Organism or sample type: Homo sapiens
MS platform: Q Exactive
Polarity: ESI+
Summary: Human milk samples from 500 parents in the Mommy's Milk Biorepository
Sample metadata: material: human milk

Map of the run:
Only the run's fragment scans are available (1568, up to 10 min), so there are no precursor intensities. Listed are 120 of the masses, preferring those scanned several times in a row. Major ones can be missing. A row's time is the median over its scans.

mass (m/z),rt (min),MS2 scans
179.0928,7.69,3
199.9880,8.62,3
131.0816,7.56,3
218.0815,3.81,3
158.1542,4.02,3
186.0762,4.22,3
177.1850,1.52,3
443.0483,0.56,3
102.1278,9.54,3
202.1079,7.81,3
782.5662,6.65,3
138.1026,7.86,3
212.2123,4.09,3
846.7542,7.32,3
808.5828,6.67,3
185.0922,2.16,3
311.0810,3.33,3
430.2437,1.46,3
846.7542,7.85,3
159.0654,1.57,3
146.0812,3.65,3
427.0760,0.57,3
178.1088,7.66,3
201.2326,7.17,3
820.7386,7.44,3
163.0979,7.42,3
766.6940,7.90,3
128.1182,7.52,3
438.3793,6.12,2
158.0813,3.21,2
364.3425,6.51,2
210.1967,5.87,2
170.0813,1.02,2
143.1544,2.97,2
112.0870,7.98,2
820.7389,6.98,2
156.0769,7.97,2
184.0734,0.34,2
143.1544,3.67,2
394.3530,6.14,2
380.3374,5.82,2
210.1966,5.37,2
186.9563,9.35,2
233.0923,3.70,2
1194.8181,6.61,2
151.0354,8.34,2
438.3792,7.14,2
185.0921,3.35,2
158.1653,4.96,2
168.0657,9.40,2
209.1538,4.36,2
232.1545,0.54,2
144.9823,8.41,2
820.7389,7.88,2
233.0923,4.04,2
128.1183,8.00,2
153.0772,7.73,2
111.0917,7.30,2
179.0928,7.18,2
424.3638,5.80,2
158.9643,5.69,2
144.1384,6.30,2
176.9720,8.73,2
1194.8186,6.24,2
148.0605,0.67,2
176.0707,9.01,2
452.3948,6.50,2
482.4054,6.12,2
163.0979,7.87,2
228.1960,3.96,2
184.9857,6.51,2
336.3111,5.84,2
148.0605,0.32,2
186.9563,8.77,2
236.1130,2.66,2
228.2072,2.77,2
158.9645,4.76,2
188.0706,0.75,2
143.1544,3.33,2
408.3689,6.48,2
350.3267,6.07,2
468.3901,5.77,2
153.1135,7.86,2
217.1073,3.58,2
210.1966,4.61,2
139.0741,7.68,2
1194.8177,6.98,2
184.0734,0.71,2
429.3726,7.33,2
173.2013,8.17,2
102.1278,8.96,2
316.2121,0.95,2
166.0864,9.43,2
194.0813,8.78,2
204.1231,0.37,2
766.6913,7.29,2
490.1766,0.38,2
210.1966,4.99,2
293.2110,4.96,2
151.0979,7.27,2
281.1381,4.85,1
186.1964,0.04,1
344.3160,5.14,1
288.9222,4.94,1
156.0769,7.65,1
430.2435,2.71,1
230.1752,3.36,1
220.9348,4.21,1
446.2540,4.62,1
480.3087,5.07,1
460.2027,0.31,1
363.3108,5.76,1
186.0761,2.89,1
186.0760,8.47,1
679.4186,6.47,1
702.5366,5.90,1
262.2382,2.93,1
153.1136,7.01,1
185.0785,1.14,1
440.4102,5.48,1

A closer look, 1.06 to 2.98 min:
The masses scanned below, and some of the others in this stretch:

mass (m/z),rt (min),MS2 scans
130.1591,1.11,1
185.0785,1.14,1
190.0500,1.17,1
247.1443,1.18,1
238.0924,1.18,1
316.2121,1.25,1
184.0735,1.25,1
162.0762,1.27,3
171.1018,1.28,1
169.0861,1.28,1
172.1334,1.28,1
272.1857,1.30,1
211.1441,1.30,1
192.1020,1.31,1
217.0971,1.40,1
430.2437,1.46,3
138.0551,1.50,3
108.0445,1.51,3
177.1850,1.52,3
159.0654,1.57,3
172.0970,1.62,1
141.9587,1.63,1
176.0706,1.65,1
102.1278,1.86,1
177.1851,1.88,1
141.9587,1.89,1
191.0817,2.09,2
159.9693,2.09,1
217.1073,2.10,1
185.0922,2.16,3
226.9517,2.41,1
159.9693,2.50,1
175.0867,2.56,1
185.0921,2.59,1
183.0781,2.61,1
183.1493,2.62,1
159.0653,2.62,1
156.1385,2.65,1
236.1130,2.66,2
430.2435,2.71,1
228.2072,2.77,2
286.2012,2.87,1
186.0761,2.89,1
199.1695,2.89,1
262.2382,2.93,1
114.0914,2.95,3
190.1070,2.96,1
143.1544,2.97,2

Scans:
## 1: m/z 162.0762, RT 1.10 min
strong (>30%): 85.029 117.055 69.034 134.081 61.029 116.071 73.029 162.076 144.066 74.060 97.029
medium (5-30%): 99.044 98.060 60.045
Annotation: Ion formula C6H12NO4+; adduct and structure open.
Fragment ions: 162.076 C6H12NO4+ (precursor); 144.066 C6H10NO3+ (H2O lost); 134.081 C5H12NO3+ (CO lost); 117.055 C5H9O3+ (CH3NO lost); 116.071 C5H10NO2+ (CH2O2 lost); 99.044 C5H7O2+ (CH5NO2 lost); 98.060 C5H8NO+ (CH2O2 + H2O lost); 97.029 C5H5O2+; 85.029 C4H5O2+ (C2H7NO2 lost); 74.060 C3H8NO+ (C3H4O3 lost); 73.029 C3H5O2+ (C3H7NO2 lost); 69.034 C4H5O+ (C2H7NO3 lost); 61.029 C2H5O2+ (C4H7NO2 lost); 60.045 C2H6NO+ (C4H6O3 lost)

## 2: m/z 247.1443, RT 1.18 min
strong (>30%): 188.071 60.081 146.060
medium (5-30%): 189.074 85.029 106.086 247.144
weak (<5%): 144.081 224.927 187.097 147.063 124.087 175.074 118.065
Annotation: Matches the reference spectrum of Hypaphorine. Formula C14H18N2O2, ion [M+H]+, structure C[N+](C)(C)C(Cc1c[nH]c2ccccc12)C(=O)[O-].
Fragment ions: 247.144 C14H19N2O2+ (precursor); 188.071 C11H10NO2+ (C3H9N lost); 146.060 C9H8NO+ (C5H11NO lost); 144.081 C10H10N+ (C4H9NO2 lost); 118.065 C8H8N+ from *c1c[nH]c2ccccc12; 60.081 C3H10N+ protonated trimethylamine

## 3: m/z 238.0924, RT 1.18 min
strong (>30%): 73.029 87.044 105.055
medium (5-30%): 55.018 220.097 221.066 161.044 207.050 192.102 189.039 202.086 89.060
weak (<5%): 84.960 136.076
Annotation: Ion C8H16NO7+, likely [M+NH4]+ of C8H12O7; structure open.
Fragment ions: 221.066 C8H13O7+ (NH3 lost); 207.050 C7H11O7+ (CH5N lost); 189.039 C7H9O6+; 161.044 C6H9O5+ (C2H7NO2 lost); 105.055 C4H9O3+ (C4H7NO4 lost); 89.060 C4H9O2+ (C4H7NO5 lost); 87.044 C4H7O2+ (C4H9NO5 lost); 73.029 C3H5O2+ (C5H11NO5 lost); 55.018 C3H3O+ (C5H13NO6 lost)

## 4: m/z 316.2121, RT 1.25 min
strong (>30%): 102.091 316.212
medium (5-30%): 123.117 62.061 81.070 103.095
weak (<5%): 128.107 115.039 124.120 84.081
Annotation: Ion C16H30NO5+, likely [M+H]+ of C16H29NO5; structure open.
Fragment ions: 316.212 C16H30NO5+ (precursor); 123.117 C9H15+ (C7H15NO5 lost); 102.091 C5H12NO+; 81.070 C6H9+; 62.061 C2H8NO+
Chance of each structure for C16H29NO5 [M+H]+: 11% COC(=O)CCC(=O)OCCN1C(C)(C)CC(O)CC1(C)C; 3% CC1(C)CC(OC(=O)CCCC(=O)O)CC(C)(C)N1CCO (in silico); 3% COC(=O)CCC(=O)OC1CC(C)(C)N(CCO)C(C)(C)C1 (in silico); 83% something else

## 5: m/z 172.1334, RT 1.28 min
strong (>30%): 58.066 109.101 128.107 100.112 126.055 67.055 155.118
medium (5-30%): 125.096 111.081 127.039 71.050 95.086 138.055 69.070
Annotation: Ion formula C9H18NO2+; adduct and structure open. Possibly formed in the source.
Fragment ions: 125.096 C8H13O+ (CH5NO lost); 111.081 C7H11O+ (C2H7NO lost); 109.101 C8H13+ (CH5NO2 lost); 95.086 C7H11+ (C2H7NO2 lost); 71.050 C4H7O+ (C5H11NO lost); 69.070 C5H9+ (C4H9NO2 lost); 67.055 C5H7+ (C4H11NO2 lost)

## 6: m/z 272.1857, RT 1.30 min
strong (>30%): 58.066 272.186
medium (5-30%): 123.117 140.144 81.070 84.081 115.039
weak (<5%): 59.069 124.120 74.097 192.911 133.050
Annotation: Ion C14H26NO4+, likely [M+H]+ of C14H25NO4; structure open.
Fragment ions: 272.186 C14H26NO4+ (precursor); 140.144 C9H18N+ (C5H8O4 lost); 123.117 C9H15+ (C5H11NO4 lost); 115.039 C5H7O3+ (C9H19NO lost); 84.081 C5H10N+ (C9H16O4 lost); 81.070 C6H9+ (C8H17NO4 lost); 58.066 C3H8N+
Chance of each structure for C14H25NO4 [M+H]+: 25% COC(=O)CCC(=O)OC1CC(C)(C)NC(C)(C)C1; 23% CC1(C)CC(OC(=O)CCCC(=O)O)CC(C)(C)N1; 4% CC(CC(=O)OC1CC(C)(C)NC(C)(C)C1)C(=O)O; 48% something else

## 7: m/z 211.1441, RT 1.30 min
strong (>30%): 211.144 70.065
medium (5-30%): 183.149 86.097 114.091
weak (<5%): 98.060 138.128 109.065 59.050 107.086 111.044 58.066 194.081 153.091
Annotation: Ion formula C11H19N2O2+; adduct and structure open.
Fragment ions: 211.144 C11H19N2O2+ (precursor); 183.149 C10H19N2O+ (CO lost); 153.091 C9H13O2+ (C2H6N2 lost); 138.128 C9H16N+ (C2H3NO2 lost); 114.091 C6H12NO+ (C5H7NO lost); 111.044 C6H7O2+ (C5H12N2 lost); 109.065 C7H9O+ (C4H10N2O lost); 107.086 C8H11+ (C3H8N2O2 lost); 98.060 C5H8NO+ (C6H11NO lost); 86.097 C5H12N+ (C6H7NO2 lost); 70.065 C4H8N+ (C7H11NO2 lost); 59.050 C3H7O+ (C8H12N2O lost); 58.066 C3H8N+ (C8H11NO2 lost)

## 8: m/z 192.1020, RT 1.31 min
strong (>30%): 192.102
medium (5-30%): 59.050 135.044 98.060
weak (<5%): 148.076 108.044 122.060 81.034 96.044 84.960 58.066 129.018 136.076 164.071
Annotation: Ion formula C11H14NO2+; adduct and structure open.
Fragment ions: 192.102 C11H14NO2+ (precursor); 164.071 C9H10NO2+ (C2H4 lost); 148.076 C9H10NO+ (C2H4O lost); 136.076 C8H10NO+ (C3H4O lost); 135.044 C8H7O2+ (C3H7N lost); 122.060 C7H8NO+ (C4H6O lost); 108.044 C6H6NO+ (C5H8O lost); 98.060 C5H8NO+ (C6H6O lost); 96.044 C5H6NO+ (C6H8O lost); 81.034 C5H5O+ (C6H9NO lost); 59.050 C3H7O+ (C8H7NO lost); 58.066 C3H8N+ (C8H6O2 lost)

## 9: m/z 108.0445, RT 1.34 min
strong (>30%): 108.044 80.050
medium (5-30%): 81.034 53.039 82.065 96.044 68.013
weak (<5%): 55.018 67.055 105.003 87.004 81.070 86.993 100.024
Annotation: Ion formula C6H6NO+; adduct and structure open.
Fragment ions: 108.044 C6H6NO+ (precursor); 81.034 C5H5O+ (HCN lost); 80.050 C5H6N+ (CO lost); 68.013 C3H2NO+ (C3H4 lost); 55.018 C3H3O+ (C3H3N lost); 53.039 C4H5+ (C2HNO lost)
Chance of each structure: 9% 3-amino-4-hydroxycyclohexa-2,5-dien-1-one, NC1=CC(=O)C=CC1O as [M+H-H2O]+; 5% Pyridine-3-carbaldehyde, O=Cc1cccnc1 as [M+H]+; 86% something else

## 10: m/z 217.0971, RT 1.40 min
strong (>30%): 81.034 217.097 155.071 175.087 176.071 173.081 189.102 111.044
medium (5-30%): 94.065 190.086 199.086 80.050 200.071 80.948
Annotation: Ion formula C12H13N2O2+; adduct and structure open.
Fragment ions: 217.097 C12H13N2O2+ (precursor); 200.071 C12H10NO2+ (NH3 lost); 199.086 C12H11N2O+ (H2O lost); 190.086 C11H12NO2+ (HCN lost); 189.102 C11H13N2O+ (CO lost); 176.071 C10H10NO2+ (C2H3N lost); 175.087 C10H11N2O+ (C2H2O lost); 111.044 C6H7O2+ (C6H6N2 lost); 94.065 C6H8N+ (C6H5NO2 lost); 81.034 C5H5O+ (C7H8N2O lost); 80.050 C5H6N+ (C7H7NO2 lost)

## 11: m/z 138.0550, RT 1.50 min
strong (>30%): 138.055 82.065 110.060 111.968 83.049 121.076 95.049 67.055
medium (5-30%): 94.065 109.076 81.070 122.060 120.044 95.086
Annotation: Ion formula C7H8NO2+; adduct and structure open.
Fragment ions: 138.055 C7H8NO2+ (precursor); 120.044 C7H6NO+ (H2O lost); 110.060 C6H8NO+ (CO lost); 95.049 C6H7O+ (HNCO lost); 94.065 C6H8N+ (CO2 lost); 83.049 C5H7O+ (C2HNO lost); 82.065 C5H8N+ (C2O2 lost); 67.055 C5H7+ (C2HNO2 lost)

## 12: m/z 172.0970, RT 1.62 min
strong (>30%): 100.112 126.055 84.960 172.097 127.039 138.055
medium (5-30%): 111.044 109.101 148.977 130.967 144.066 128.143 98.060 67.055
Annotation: Ion formula C8H14NO3+; adduct and structure open.
Fragment ions: 172.097 C8H14NO3+ (precursor); 144.066 C6H10NO3+ (C2H4 lost); 138.055 C7H8NO2+; 127.039 C6H7O3+ (C2H7N lost); 126.055 C6H8NO2+ (C2H6O lost); 111.044 C6H7O2+ (C2H7NO lost); 100.112 C6H14N+ (C2O3 lost); 98.060 C5H8NO+ (C3H6O2 lost); 67.055 C5H7+ (C3H7NO3 lost)

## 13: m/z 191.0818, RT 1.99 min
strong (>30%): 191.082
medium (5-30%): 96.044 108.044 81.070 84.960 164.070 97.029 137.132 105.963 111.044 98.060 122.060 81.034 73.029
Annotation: Ion formula C10H11N2O2+; adduct and structure open.
Fragment ions: 191.082 C10H11N2O2+ (precursor); 164.070 C9H10NO2+ (HCN lost); 122.060 C7H8NO+ (C3H3NO lost); 111.044 C6H7O2+ (C4H4N2 lost); 108.044 C6H6NO+ (C4H5NO lost); 98.060 C5H8NO+ (C5H3NO lost); 97.029 C5H5O2+ (C5H6N2 lost); 96.044 C5H6NO+ (C5H5NO lost); 81.070 C6H9+ (C4H2N2O2 lost); 81.034 C5H5O+ (C5H6N2O lost); 73.029 C3H5O2+ (C7H6N2 lost)

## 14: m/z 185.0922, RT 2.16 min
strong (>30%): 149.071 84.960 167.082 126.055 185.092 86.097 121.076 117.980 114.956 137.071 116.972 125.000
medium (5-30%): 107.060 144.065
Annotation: Ion formula C8H13N2O3+; adduct and structure open.
Fragment ions: 185.092 C8H13N2O3+ (precursor); 167.082 C8H11N2O2+ (H2O lost); 149.071 C8H9N2O+ (2 H2O lost); 144.065 C6H10NO3+ (C2H3N lost); 137.071 C7H9N2O+ (CH4O2 lost); 126.055 C6H8NO2+ (C2H5NO lost); 121.076 C7H9N2+ (CH2O2 + H2O lost); 107.060 C6H7N2+ (C2H6O3 lost); 86.097 C5H12N+ (C3HNO3 lost)
Chance of each structure for C8H12N2O3 [M+H]+: 22% 4-pyrazin-2-ylbutane-1,2,3-triol, OCC(O)C(O)Cc1cnccn1; 6% 3-[3-(hydroxymethyl)pyrazin-2-yl]propane-1,2-diol, OCc1nccnc1CC(O)CO; 72% something else

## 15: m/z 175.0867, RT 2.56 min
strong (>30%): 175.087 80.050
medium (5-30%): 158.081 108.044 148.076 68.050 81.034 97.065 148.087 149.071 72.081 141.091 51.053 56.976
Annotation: Ion C10H11N2O+, likely [M+H]+ of C10H10N2O; structure open.
Fragment ions: 175.087 C10H11N2O+ (precursor); 149.071 C8H9N2O+ (C2H2 lost); 148.076 C9H10NO+ (HCN lost); 108.044 C6H6NO+ (C4H5N lost); 97.065 C6H9O+ (C4H2N2 lost); 81.034 C5H5O+ (C5H6N2 lost); 80.050 C5H6N+ (C5H5NO lost); 68.050 C4H6N+ (C6H5NO lost)

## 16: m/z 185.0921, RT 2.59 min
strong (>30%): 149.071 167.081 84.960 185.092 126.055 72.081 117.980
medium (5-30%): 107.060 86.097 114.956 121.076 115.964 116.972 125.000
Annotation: Ion formula C8H13N2O3+; adduct and structure open.
Fragment ions: 185.092 C8H13N2O3+ (precursor); 167.081 C8H11N2O2+ (H2O lost); 149.071 C8H9N2O+ (2 H2O lost); 126.055 C6H8NO2+ (C2H5NO lost); 121.076 C7H9N2+ (CH2O2 + H2O lost); 107.060 C6H7N2+ (C2H6O3 lost); 86.097 C5H12N+ (C3HNO3 lost); 72.081 C4H10N+ (C4H3NO3 lost)
Chance of each structure for C8H12N2O3 [M+H]+: 22% 4-pyrazin-2-ylbutane-1,2,3-triol, OCC(O)C(O)Cc1cnccn1; 6% 3-[3-(hydroxymethyl)pyrazin-2-yl]propane-1,2-diol, OCc1nccnc1CC(O)CO; 72% something else

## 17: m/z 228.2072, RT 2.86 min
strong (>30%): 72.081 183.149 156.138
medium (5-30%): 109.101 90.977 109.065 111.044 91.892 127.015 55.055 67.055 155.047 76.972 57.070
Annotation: Ion formula C12H26N3O+; adduct and structure open.
Fragment ions: 183.149 C10H19N2O+ (C2H7N lost); 156.138 C9H18NO+ (C3H8N2 lost); 109.101 C8H13+ (C4H13N3O lost); 109.065 C7H9O+; 72.081 C4H10N+ (C8H16N2O lost); 67.055 C5H7+ (C7H19N3O lost); 57.070 C4H9+ (C8H17N3O lost); 55.055 C4H7+ (C8H19N3O lost)

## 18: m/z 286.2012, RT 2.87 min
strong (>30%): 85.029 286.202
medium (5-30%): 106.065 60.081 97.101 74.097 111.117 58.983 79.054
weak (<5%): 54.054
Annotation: Ion formula C15H28NO4+; adduct and structure open. Class: Fatty Acyls.
Fragment ions: 286.202 C15H28NO4+ (precursor); 111.117 C8H15+ (C7H13NO4 lost); 106.065 C7H8N+; 97.101 C7H13+ (C8H15NO4 lost); 85.029 C4H5O2+; 79.054 C6H7+; 74.097 C4H12N+; 60.081 C3H10N+

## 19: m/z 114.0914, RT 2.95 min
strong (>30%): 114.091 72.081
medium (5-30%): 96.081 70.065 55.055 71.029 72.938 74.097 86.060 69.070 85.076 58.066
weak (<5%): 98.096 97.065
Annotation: Ion formula C6H12NO+; adduct and structure open.
Fragment ions: 114.091 C6H12NO+ (precursor); 97.065 C6H9O+ (NH3 lost); 96.081 C6H10N+ (H2O lost); 86.060 C4H8NO+ (C2H4 lost); 72.081 C4H10N+ (C2H2O lost); 70.065 C4H8N+ (C2H4O lost); 69.070 C5H9+ (CH3NO lost); 58.066 C3H8N+ (C3H4O lost); 55.055 C4H7+ (C2H5NO lost)

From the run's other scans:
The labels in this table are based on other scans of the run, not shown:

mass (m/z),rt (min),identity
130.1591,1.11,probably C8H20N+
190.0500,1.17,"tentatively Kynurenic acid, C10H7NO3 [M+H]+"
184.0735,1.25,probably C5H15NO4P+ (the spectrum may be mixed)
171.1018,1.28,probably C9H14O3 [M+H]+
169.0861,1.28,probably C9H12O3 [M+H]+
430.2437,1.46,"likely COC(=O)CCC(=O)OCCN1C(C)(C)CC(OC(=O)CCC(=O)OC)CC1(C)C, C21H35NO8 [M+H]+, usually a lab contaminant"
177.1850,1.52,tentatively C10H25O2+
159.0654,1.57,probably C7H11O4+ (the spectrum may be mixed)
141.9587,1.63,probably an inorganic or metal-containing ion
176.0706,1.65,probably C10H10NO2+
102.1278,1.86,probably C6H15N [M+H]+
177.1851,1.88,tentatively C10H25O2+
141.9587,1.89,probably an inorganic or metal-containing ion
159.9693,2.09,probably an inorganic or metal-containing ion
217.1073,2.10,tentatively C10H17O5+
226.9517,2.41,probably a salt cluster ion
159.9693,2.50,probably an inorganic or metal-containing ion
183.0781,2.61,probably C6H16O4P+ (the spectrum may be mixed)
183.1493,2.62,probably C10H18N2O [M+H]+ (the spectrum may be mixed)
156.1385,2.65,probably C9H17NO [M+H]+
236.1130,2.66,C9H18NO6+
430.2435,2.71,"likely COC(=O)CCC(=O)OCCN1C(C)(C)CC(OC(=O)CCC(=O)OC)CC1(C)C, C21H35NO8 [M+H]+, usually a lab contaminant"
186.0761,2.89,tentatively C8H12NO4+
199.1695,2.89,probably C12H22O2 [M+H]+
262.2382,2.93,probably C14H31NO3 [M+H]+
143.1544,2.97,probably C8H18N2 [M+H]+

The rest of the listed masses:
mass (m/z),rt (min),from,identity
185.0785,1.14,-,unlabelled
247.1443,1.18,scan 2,"putatively Hypaphorine, C14H18N2O2 [M+H]+"
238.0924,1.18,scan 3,probably C8H12O7 [M+NH4]+
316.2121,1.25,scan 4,probably C16H29NO5 [M+H]+
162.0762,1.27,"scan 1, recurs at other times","C6H12NO4+ (perhaps background, or a peak's tail)"
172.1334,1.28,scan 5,C9H18NO2+
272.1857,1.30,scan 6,probably C14H25NO4 [M+H]+
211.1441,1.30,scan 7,C11H19N2O2+
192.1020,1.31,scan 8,C11H14NO2+
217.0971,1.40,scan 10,C12H13N2O2+
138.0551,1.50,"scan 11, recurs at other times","C7H8NO2+ (perhaps background, or a peak's tail)"
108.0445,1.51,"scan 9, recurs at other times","C6H6NO+ (perhaps background, or a peak's tail)"
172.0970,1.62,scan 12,C8H14NO3+
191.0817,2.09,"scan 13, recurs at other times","C10H11N2O2+ (perhaps background, or a peak's tail)"
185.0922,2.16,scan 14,C8H13N2O3+
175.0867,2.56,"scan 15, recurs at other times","probably C10H10N2O [M+H]+ (perhaps background, or a peak's tail)"
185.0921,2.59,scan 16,C8H13N2O3+
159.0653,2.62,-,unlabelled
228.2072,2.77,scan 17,C12H26N3O+
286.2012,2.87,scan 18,C15H28NO4+
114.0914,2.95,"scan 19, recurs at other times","C6H12NO+ (perhaps background, or a peak's tail)"
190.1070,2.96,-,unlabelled